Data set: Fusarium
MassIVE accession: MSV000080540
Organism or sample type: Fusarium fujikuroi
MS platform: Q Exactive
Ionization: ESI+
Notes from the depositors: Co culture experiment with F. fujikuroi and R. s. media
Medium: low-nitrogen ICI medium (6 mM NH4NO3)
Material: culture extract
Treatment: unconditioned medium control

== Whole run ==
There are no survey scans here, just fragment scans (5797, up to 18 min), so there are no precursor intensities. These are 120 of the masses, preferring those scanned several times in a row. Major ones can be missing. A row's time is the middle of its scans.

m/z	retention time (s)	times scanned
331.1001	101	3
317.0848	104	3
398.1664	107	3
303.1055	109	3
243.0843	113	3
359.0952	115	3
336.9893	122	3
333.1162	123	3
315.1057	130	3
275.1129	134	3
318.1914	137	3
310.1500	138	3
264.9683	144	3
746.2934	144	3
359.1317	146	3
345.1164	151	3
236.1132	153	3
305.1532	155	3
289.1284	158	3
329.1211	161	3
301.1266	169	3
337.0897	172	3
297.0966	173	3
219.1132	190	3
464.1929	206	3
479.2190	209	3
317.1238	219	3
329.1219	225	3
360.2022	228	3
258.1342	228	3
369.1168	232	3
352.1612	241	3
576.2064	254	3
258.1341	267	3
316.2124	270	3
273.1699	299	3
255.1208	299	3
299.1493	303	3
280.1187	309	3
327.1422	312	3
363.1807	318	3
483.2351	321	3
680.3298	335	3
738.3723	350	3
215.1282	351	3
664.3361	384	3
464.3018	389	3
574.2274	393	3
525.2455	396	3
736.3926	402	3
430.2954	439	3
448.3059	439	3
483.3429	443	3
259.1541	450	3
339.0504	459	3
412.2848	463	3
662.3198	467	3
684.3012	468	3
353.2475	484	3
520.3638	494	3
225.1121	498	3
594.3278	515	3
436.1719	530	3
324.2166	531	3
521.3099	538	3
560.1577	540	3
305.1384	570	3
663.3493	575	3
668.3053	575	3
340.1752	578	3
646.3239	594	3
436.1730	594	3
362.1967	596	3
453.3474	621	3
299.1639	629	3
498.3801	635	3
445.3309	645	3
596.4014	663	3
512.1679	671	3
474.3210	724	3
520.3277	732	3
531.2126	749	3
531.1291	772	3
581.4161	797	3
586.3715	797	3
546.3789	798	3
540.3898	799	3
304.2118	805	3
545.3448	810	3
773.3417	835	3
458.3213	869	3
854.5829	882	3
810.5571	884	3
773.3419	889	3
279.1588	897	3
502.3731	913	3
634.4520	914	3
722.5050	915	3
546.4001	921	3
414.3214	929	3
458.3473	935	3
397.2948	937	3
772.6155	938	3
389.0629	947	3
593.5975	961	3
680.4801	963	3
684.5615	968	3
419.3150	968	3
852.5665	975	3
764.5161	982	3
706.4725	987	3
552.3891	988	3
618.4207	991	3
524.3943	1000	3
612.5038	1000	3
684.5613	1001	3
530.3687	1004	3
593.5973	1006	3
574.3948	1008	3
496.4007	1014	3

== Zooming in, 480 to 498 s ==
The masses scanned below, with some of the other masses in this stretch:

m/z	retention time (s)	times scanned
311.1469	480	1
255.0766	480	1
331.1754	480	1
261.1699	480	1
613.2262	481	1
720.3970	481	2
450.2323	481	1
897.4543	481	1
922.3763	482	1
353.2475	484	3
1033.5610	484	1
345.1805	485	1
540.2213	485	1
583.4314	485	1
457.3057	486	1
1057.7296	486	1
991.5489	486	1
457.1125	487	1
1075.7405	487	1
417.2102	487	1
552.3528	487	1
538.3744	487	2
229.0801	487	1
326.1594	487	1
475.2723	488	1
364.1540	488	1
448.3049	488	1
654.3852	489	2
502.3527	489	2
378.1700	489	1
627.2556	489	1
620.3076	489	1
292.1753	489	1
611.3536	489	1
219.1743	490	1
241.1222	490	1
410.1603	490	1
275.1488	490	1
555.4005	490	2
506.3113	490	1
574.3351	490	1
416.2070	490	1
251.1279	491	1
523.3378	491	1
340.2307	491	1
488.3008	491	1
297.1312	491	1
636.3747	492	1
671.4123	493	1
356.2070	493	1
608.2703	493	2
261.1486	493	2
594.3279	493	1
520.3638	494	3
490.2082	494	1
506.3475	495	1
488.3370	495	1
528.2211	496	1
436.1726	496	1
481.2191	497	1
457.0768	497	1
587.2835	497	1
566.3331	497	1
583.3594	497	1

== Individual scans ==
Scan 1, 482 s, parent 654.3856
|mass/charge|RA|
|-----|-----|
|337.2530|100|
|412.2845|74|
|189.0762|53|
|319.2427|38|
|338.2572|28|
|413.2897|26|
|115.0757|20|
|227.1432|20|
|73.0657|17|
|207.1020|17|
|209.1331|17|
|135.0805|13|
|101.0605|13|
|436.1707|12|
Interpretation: Likely formula C34H55NO11 ([M+H]+, ion C34H56NO11+). Likely class: Steroids and steroid derivatives.
Peaks:
- m/z 412.2845 C26H38NO3+
- m/z 337.2530 C24H33O+
- m/z 319.2427 C24H31+
- m/z 227.1432 C16H19O+
- m/z 209.1331 C16H17+
- m/z 207.1020 C12H15O3+
- m/z 189.0762 C8H13O5+
- m/z 135.0805 C9H11O+
- m/z 115.0757 C6H11O2+
- m/z 101.0605 C5H9O2+
- m/z 73.0657 C4H9O+

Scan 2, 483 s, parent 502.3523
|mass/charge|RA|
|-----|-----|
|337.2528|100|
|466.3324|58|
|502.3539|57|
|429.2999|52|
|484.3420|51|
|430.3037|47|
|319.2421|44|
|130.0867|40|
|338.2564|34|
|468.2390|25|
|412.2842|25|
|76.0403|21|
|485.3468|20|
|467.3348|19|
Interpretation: Neutral losses: H2O to 484.3420, 2 H2O to 466.3324. By mass alone: 76.0403 C2H6NO2+. No confident formula. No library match.

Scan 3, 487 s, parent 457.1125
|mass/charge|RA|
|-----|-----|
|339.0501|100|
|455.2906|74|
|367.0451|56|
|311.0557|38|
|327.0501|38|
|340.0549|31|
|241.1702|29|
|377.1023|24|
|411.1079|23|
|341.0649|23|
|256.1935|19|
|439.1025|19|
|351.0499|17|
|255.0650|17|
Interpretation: Composition C23H21O10+; not identified further.
Peaks:
- m/z 439.1025 C23H19O9+ loss of H2O
- m/z 411.1079 C22H19O8+ loss of CH2O2
- m/z 377.1023 C22H17O6+ loss of CH4O4
- m/z 367.0451 C19H11O8+ loss of C4H10O2
- m/z 351.0499 C19H11O7+
- m/z 341.0649 C18H13O7+
- m/z 339.0501 C18H11O7+
- m/z 327.0501 C17H11O7+
- m/z 311.0557 C17H11O6+
- m/z 255.0650 C15H11O4+

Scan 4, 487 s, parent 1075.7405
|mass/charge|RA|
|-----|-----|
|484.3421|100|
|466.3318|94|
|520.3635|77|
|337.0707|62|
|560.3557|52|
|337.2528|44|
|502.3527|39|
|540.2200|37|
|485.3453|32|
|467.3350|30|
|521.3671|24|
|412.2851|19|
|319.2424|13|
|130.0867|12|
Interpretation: Best ion formula, uncertain: C60H103N2O14+. Another ion of the same compound would help confirm this.
Peaks:
- m/z 502.3527 C30H48NO5+
- m/z 484.3421 C30H46NO4+
- m/z 466.3318 C30H44NO3+
- m/z 412.2851 C26H38NO3+
- m/z 337.2528 C24H33O+
- m/z 337.0707 C19H13O6+
- m/z 319.2424 C24H31+
- m/z 130.0867 C6H12NO2+

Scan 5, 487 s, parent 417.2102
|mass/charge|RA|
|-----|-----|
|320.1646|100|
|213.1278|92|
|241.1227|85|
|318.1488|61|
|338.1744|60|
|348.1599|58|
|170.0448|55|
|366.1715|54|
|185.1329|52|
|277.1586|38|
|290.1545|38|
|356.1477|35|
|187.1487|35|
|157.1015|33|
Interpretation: Likely calcium adduct ion: CaC18H37N2O4S+.

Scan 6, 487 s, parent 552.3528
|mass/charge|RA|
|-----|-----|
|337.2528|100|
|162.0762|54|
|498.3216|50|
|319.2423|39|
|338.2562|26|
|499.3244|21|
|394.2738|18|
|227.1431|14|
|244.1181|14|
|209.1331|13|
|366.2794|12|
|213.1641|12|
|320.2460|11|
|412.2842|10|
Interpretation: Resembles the [M+H]+ spectrum of Asp-CA (CC(CCC(=O)NC(CC(=O)O)C(=O)O)C1CCC2C3C(O)CC4CC(O)CCC4(C)C3CC(O)C12C, m/z 524.3218); the precursor differs by +C2H4. Likely C30H49NO8, observed as [M+H]+. The link is tentative.
Peaks:
- m/z 498.3216 C30H44NO5+ loss of 3 H2O
- m/z 244.1181 C11H18NO5+
- m/z 227.1431 C16H19O+
- m/z 213.1641 C16H21+
- m/z 209.1331 C16H17+
- m/z 162.0762 C6H12NO4+

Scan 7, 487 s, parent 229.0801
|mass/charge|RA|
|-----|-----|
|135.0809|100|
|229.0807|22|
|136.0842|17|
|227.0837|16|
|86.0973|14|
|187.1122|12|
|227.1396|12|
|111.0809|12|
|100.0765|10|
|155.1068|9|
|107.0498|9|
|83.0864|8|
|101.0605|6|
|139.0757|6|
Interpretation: By mass alone: 101.0605 C5H9O2+, 100.0765 C5H10NO+. No confident formula. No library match.

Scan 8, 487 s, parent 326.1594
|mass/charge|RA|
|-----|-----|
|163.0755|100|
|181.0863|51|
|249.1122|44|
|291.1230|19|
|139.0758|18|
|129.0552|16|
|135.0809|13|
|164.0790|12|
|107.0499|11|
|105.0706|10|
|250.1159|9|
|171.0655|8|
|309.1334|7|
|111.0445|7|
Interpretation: Likely formula C16H20O6 ([M+NH4]+, ion C16H24NO6+).
Peaks:
- m/z 309.1334 C16H21O6+ loss of NH3
- m/z 291.1230 C16H19O5+ loss of H2O + NH3
- m/z 249.1122 C14H17O4+ loss of C2H7NO2
- m/z 181.0863 C10H13O3+
- m/z 171.0655 C8H11O4+
- m/z 163.0755 C10H11O2+
- m/z 139.0758 C8H11O2+
- m/z 135.0809 C9H11O+
- m/z 129.0552 C6H9O3+
- m/z 111.0445 C6H7O2+
- m/z 107.0499 C7H7O+
- m/z 105.0706 C8H9+

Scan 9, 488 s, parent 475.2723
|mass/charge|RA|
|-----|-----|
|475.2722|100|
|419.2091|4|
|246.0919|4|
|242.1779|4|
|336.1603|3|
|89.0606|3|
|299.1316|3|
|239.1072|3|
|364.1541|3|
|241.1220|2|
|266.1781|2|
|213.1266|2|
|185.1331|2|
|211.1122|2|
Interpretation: By mass alone: 89.0606 C4H9O2+. Often a marker: 89.0606 (polyethylene glycol unit); isomers are possible. No confident formula. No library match.

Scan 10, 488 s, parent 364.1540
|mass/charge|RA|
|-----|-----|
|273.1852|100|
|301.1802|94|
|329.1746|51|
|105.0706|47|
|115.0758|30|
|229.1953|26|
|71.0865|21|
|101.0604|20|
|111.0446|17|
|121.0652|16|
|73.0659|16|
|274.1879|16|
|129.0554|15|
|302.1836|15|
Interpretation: Best ion formula, uncertain: C22H22NO4+. Another ion of the same compound would help confirm this. Much of the strong signal is not assigned to this ion.

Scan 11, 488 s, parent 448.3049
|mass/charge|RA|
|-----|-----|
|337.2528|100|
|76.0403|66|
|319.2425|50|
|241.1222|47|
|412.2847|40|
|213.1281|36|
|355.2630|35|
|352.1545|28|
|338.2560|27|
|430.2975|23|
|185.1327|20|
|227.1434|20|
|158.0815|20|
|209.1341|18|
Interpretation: Composition C26H42NO5+; not identified further. Likely class: Steroids and steroid derivatives.
Peaks:
- m/z 430.2975 C26H40NO4+ loss of H2O
- m/z 412.2847 C26H38NO3+ loss of 2 H2O
- m/z 355.2630 C24H35O2+ loss of C2H7NO3
- m/z 337.2528 C24H33O+
- m/z 319.2425 C24H31+
- m/z 241.1222 C16H17O2+
- m/z 227.1434 C16H19O+
- m/z 213.1281 C15H17O+
- m/z 209.1341 C16H17+
- m/z 185.1327 C14H17+
- m/z 158.0815 C7H12NO3+
- m/z 76.0403 C2H6NO2+

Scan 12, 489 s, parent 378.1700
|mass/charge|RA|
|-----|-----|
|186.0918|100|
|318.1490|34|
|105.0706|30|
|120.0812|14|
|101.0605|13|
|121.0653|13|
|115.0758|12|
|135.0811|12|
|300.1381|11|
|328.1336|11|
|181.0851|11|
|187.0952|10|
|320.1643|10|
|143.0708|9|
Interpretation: Best ion formula, uncertain: C23H24NO4+. Another ion of the same compound would help confirm this.
Peaks:
- m/z 328.1336 C22H18NO2+
- m/z 320.1643 C21H22NO2+ loss of C2H2O2
- m/z 318.1490 C21H20NO2+ loss of C2H4O2
- m/z 300.1381 C21H18NO+ loss of C2H6O3
- m/z 186.0918 C12H12NO+
- m/z 143.0708 C7H11O3+
- m/z 135.0811 C9H11O+
- m/z 121.0653 C8H9O+
- m/z 120.0812 C8H10N+
- m/z 115.0758 C6H11O2+
- m/z 105.0706 C8H9+
- m/z 101.0605 C5H9O2+

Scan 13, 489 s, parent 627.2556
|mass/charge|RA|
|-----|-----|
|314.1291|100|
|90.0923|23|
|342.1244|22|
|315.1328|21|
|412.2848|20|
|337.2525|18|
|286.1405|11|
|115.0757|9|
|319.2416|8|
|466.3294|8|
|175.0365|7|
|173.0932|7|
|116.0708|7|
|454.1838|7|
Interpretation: Possibly a dimer of the ion at 314.1291. By mass alone: 116.0708 C5H10NO2+, 90.0923 C4H12NO+. No confident formula. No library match.

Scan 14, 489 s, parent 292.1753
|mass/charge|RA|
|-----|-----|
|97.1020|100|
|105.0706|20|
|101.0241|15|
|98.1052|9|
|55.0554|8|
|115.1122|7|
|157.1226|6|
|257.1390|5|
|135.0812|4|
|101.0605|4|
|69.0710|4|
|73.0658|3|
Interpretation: Best ion formula, uncertain: C13H26NO6+.
Peaks:
- m/z 257.1390 C13H21O5+ loss of H2O + NH3
- m/z 157.1226 C9H17O2+
- m/z 135.0812 C9H11O+
- m/z 115.1122 C7H15O+
- m/z 105.0706 C8H9+
- m/z 101.0605 C5H9O2+
- m/z 101.0241 C4H5O3+
- m/z 97.1020 C7H13+
- m/z 55.0554 C4H7+

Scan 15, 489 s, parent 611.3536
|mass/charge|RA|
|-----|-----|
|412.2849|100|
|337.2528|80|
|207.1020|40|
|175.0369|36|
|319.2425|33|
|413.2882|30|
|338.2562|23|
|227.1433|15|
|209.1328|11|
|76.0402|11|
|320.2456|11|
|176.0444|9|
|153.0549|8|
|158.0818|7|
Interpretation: By mass alone: 76.0402 C2H6NO2+. Formula candidates: C31H51N2O10+, score 0.11. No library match.

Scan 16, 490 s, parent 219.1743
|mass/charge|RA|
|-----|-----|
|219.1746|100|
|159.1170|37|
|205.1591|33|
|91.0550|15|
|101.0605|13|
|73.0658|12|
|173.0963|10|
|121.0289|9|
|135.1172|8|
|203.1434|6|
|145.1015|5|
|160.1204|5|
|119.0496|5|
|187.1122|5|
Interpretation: Best ion formula, uncertain: C15H23O+.
Peaks:
- m/z 219.1746 precursor
- m/z 205.1591 C14H21O+ loss of CH2
- m/z 203.1434 C14H19O+ loss of CH4
- m/z 159.1170 C12H15+ loss of C3H8O
- m/z 145.1015 C11H13+ loss of C4H10O
- m/z 135.1172 C10H15+ loss of C5H8O
- m/z 119.0496 C8H7O+
- m/z 91.0550 C7H7+
- m/z 73.0658 C4H9O+

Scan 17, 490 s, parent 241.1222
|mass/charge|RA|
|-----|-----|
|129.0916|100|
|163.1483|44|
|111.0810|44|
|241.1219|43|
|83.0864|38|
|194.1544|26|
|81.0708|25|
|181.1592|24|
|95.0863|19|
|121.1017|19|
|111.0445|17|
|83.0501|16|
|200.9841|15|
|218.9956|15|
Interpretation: Best ion formula, uncertain: C16H17O2+.
Peaks:
- m/z 241.1219 precursor
- m/z 121.1017 C9H13+
- m/z 111.0810 C7H11O+
- m/z 111.0445 C6H7O2+
- m/z 95.0863 C7H11+
- m/z 83.0864 C6H11+
- m/z 83.0501 C5H7O+
- m/z 81.0708 C6H9+

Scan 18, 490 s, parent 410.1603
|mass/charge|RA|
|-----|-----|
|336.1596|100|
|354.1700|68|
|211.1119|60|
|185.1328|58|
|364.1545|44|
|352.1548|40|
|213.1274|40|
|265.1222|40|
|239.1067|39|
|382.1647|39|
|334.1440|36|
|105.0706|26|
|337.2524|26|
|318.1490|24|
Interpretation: Likely calcium adduct ion: CaC17H28N3O6+.

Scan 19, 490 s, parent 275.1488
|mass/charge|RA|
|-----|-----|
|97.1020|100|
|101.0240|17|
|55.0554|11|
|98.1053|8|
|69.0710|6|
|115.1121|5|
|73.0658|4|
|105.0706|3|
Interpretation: Likely formula C13H22O6 ([M+H]+, ion C13H23O6+).
Peaks:
- m/z 115.1121 C7H15O+
- m/z 101.0240 C4H5O3+
- m/z 97.1020 C7H13+
- m/z 69.0710 C5H9+
- m/z 55.0554 C4H7+

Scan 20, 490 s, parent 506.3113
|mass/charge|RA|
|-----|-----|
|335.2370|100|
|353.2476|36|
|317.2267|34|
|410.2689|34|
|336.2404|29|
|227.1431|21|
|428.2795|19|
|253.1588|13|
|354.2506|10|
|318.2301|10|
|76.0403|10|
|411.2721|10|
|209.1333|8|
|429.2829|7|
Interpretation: Likely formula C28H43NO7 ([M+H]+, ion C28H44NO7+).

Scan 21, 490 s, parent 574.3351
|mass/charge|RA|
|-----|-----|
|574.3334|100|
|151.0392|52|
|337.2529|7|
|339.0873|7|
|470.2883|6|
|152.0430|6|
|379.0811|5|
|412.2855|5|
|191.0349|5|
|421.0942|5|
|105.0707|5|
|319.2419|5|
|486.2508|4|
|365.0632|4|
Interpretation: Comes out with scan 6, and together they fit one molecule, C30H49NO8, as [M+H]+ there and [M+Na]+ here. So this ion is probably C30H49NNaO8+.
Peaks:
- m/z 574.3334 precursor
- m/z 486.2508 C25H37NNaO7+ loss of C5H12O
- m/z 470.2883 C26H41NNaO5+
- m/z 191.0349 C10H7O4+
- m/z 151.0392 C8H7O3+
- m/z 105.0707 C8H9+

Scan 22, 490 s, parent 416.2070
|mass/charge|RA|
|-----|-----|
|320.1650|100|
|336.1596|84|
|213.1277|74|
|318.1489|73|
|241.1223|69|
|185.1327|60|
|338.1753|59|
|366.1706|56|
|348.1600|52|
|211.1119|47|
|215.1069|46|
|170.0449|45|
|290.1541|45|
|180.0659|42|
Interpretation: Likely calcium adduct ion: CaC17H34N3O6+.

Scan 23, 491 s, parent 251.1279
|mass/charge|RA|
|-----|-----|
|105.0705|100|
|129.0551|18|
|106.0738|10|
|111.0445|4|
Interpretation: Likely formula C14H18O4 ([M+H]+, ion C14H19O4+).
Peaks:
- m/z 129.0551 C6H9O3+
- m/z 111.0445 C6H7O2+
- m/z 105.0705 C8H9+
Possible structures for C14H18O4 [M+H]+ (probability):
- 10% 6-oxo-6-(2-phenylethoxy)hexanoic acid, O=C(O)CCCCC(=O)OCCc1ccccc1 (in silico)
- 6% phenethyl 5-hydroxy-4-oxohexanoate, CC(O)C(=O)CCC(=O)OCCc1ccccc1
- 84% something else

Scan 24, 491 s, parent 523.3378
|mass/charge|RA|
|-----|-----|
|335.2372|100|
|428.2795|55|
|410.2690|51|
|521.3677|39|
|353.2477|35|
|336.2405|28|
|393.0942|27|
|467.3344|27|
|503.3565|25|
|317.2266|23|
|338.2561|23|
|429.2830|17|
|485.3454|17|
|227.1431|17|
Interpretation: Comes out with scan 20, and the two masses fit one molecule, C28H43NO7, as [M+H]+ there and [M+NH4]+ here. The ion is then C28H47N2O7+.

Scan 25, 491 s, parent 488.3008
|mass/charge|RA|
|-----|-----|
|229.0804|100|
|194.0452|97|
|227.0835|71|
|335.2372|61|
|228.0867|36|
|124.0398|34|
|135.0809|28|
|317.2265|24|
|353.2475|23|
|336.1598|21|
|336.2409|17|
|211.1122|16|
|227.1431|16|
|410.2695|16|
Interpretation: Best ion formula, uncertain: C26H43NNaO6+. Another ion of the same compound would help confirm this.
Peaks:
- m/z 336.1598 C18H24O6+•
- m/z 317.2265 C24H29+
- m/z 228.0867 C10H14NO5+
- m/z 227.1431 C16H19O+
- m/z 211.1122 C15H15O+
- m/z 194.0452 C9H8NO4+
- m/z 135.0809 C9H11O+
- m/z 124.0398 C6H6NO2+

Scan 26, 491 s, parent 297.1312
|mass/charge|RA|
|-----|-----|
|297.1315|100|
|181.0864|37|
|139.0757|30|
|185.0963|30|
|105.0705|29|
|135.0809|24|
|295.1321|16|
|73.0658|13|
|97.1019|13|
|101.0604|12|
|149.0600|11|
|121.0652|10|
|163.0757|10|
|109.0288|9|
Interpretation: Appears at about the same time as scan 19, and the two masses fit one molecule, C13H22O6, as [M+H]+ there and [M+Na]+ here. Without that clue: By mass alone: 105.0705 C8H9+, 101.0604 C5H9O2+, 97.1019 C7H13+, 73.0658 C4H9O+. No confident formula. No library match.

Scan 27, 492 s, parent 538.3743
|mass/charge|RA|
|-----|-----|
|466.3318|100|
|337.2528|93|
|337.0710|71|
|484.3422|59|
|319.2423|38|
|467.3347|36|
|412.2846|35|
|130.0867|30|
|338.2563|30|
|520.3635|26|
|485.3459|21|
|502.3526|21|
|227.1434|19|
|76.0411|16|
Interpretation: Likely formula C30H51NO7 ([M+H]+, ion C30H52NO7+). Likely class: Steroids and steroid derivatives.
Peaks:
- m/z 520.3635 C30H50NO6+ loss of H2O
- m/z 502.3526 C30H48NO5+ loss of 2 H2O
- m/z 484.3422 C30H46NO4+ loss of 3 H2O
- m/z 466.3318 C30H44NO3+
- m/z 412.2846 C23H40O6+•
- m/z 227.1434 C16H19O+
- m/z 130.0867 C6H12NO2+

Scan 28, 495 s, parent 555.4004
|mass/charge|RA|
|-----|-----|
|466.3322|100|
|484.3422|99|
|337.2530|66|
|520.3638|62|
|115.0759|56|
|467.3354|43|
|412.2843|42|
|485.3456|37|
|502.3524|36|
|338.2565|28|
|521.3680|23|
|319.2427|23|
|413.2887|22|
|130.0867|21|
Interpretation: Elutes with scan 27, and together they fit one molecule, C30H51NO7, as [M+H]+ there and [M+NH4]+ here. The ion is then C30H55N2O7+.
Peaks:
- m/z 520.3638 C30H50NO6+ loss of H2O + NH3
- m/z 502.3524 C30H48NO5+ loss of 2 H2O + NH3
- m/z 484.3422 C30H46NO4+
- m/z 466.3322 C30H44NO3+
- m/z 413.2887 C23H41O6+
- m/z 412.2843 C23H40O6+•
- m/z 130.0867 C6H12NO2+
- m/z 115.0759 C6H11O2+

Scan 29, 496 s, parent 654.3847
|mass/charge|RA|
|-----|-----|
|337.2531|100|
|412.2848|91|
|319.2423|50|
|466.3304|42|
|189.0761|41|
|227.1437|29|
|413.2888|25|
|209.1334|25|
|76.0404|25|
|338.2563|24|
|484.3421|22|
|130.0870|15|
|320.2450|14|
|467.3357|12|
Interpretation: Likely formula C34H55NO11 ([M+H]+, ion C34H56NO11+). Likely class: Steroids and steroid derivatives.
Peaks:
- m/z 484.3421 C30H46NO4+
- m/z 466.3304 C27H46O6+•
- m/z 412.2848 C26H38NO3+
- m/z 337.2531 C24H33O+
- m/z 319.2423 C24H31+
- m/z 227.1437 C16H19O+
- m/z 209.1334 C16H17+
- m/z 189.0761 C8H13O5+
- m/z 130.0870 C6H12NO2+
- m/z 76.0404 C2H6NO2+

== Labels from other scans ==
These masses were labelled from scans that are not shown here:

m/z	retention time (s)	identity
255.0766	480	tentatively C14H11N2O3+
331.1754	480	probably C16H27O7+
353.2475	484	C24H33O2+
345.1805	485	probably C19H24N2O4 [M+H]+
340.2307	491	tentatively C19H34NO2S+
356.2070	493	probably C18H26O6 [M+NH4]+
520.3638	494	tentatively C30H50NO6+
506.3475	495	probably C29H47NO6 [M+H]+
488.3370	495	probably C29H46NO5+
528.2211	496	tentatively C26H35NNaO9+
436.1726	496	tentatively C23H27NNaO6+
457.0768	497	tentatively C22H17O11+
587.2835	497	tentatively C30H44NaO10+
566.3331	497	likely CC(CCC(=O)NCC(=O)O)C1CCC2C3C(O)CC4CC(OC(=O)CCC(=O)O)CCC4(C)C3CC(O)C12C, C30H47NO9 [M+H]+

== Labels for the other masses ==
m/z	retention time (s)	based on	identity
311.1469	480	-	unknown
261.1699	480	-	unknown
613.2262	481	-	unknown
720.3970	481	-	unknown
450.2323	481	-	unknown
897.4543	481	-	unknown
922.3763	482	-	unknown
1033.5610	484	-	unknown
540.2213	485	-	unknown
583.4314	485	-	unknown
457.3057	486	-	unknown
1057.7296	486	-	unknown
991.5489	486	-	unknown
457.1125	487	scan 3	C23H21O10+
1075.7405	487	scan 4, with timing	probably [2M+H]+ of the molecule that gives 538.3744 (C30H51NO7)
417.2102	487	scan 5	probably a calcium adduct ion
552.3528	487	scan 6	probably C30H49NO8 [M+H]+
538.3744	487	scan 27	probably C30H51NO7 [M+H]+
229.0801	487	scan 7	unknown
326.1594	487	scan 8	probably C16H20O6 [M+NH4]+
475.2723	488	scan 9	unknown
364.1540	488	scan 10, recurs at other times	tentatively C22H22NO4+ (the spectrum may be mixed) (perhaps background, or a peak's tail)
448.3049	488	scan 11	C26H42NO5+
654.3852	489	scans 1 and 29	probably C34H55NO11 [M+H]+
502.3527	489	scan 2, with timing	probably [M+H-2H2O]+ of the molecule that gives 538.3744 (C30H51NO7)
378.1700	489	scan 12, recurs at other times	tentatively C23H24NO4+ (perhaps background, or a peak's tail)
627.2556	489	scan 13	unknown
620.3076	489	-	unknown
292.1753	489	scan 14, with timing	probably [M+NH4]+ of the molecule that gives 275.1488 (C13H22O6)
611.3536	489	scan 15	unknown
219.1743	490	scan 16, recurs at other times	tentatively C15H23O+ (perhaps background, or a peak's tail)
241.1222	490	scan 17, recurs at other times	tentatively C16H17O2+ (perhaps background, or a peak's tail)
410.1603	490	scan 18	probably a calcium adduct ion
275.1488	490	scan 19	probably C13H22O6 [M+H]+
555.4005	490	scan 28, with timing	probably [M+NH4]+ of the molecule that gives 538.3744 (C30H51NO7)
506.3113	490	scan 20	probably C28H43NO7 [M+H]+
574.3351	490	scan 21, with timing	probably [M+Na]+ of the molecule that gives 552.3528 (C30H49NO8)
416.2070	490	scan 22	probably a calcium adduct ion
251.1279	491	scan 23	probably C14H18O4 [M+H]+
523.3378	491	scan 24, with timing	probably [M+NH4]+ of the molecule that gives 506.3113 (C28H43NO7)
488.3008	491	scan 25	tentatively C26H43NNaO6+
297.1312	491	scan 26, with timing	probably [M+Na]+ of the molecule that gives 275.1488 (C13H22O6)
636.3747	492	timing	probably [M+H-H2O]+ of the molecule that gives 654.3852 (C34H55NO11)
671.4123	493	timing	probably [M+NH4]+ of the molecule that gives 654.3852 (C34H55NO11)
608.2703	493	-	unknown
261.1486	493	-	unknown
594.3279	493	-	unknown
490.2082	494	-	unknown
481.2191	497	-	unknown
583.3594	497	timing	probably [M+NH4]+ of the molecule that gives 566.3331 (C30H47NO9)

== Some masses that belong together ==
- At 487 s, 2 masses probably come from one molecule, C30H49NO8: 552.3528 [M+H]+ and 574.3351 [M+Na]+.
- At 487 s, 4 masses probably come from one molecule, C30H51NO7: 538.3744 [M+H]+, 555.4005 [M+NH4]+, 502.3527 [M+H-2H2O]+ and 1075.7405 [2M+H]+.
- At 489 s, 3 masses probably come from one molecule, C34H55NO11: 654.3852 [M+H]+, 671.4123 [M+NH4]+ and 636.3747 [M+H-H2O]+.
- At 490 s, 3 masses probably come from one molecule, C13H22O6: 275.1488 [M+H]+, 297.1312 [M+Na]+ and 292.1753 [M+NH4]+.
- At 490 s, 2 masses probably come from one molecule, C28H43NO7: 506.3113 [M+H]+ and 523.3378 [M+NH4]+.
- At 497 s, 2 masses probably come from one molecule, likely CC(CCC(=O)NCC(=O)O)C1CCC2C3C(O)CC4CC(OC(=O)CCC(=O)O)CCC4(C)C3CC(O)C12C (C30H47NO9): 566.3331 [M+H]+ and 583.3594 [M+NH4]+.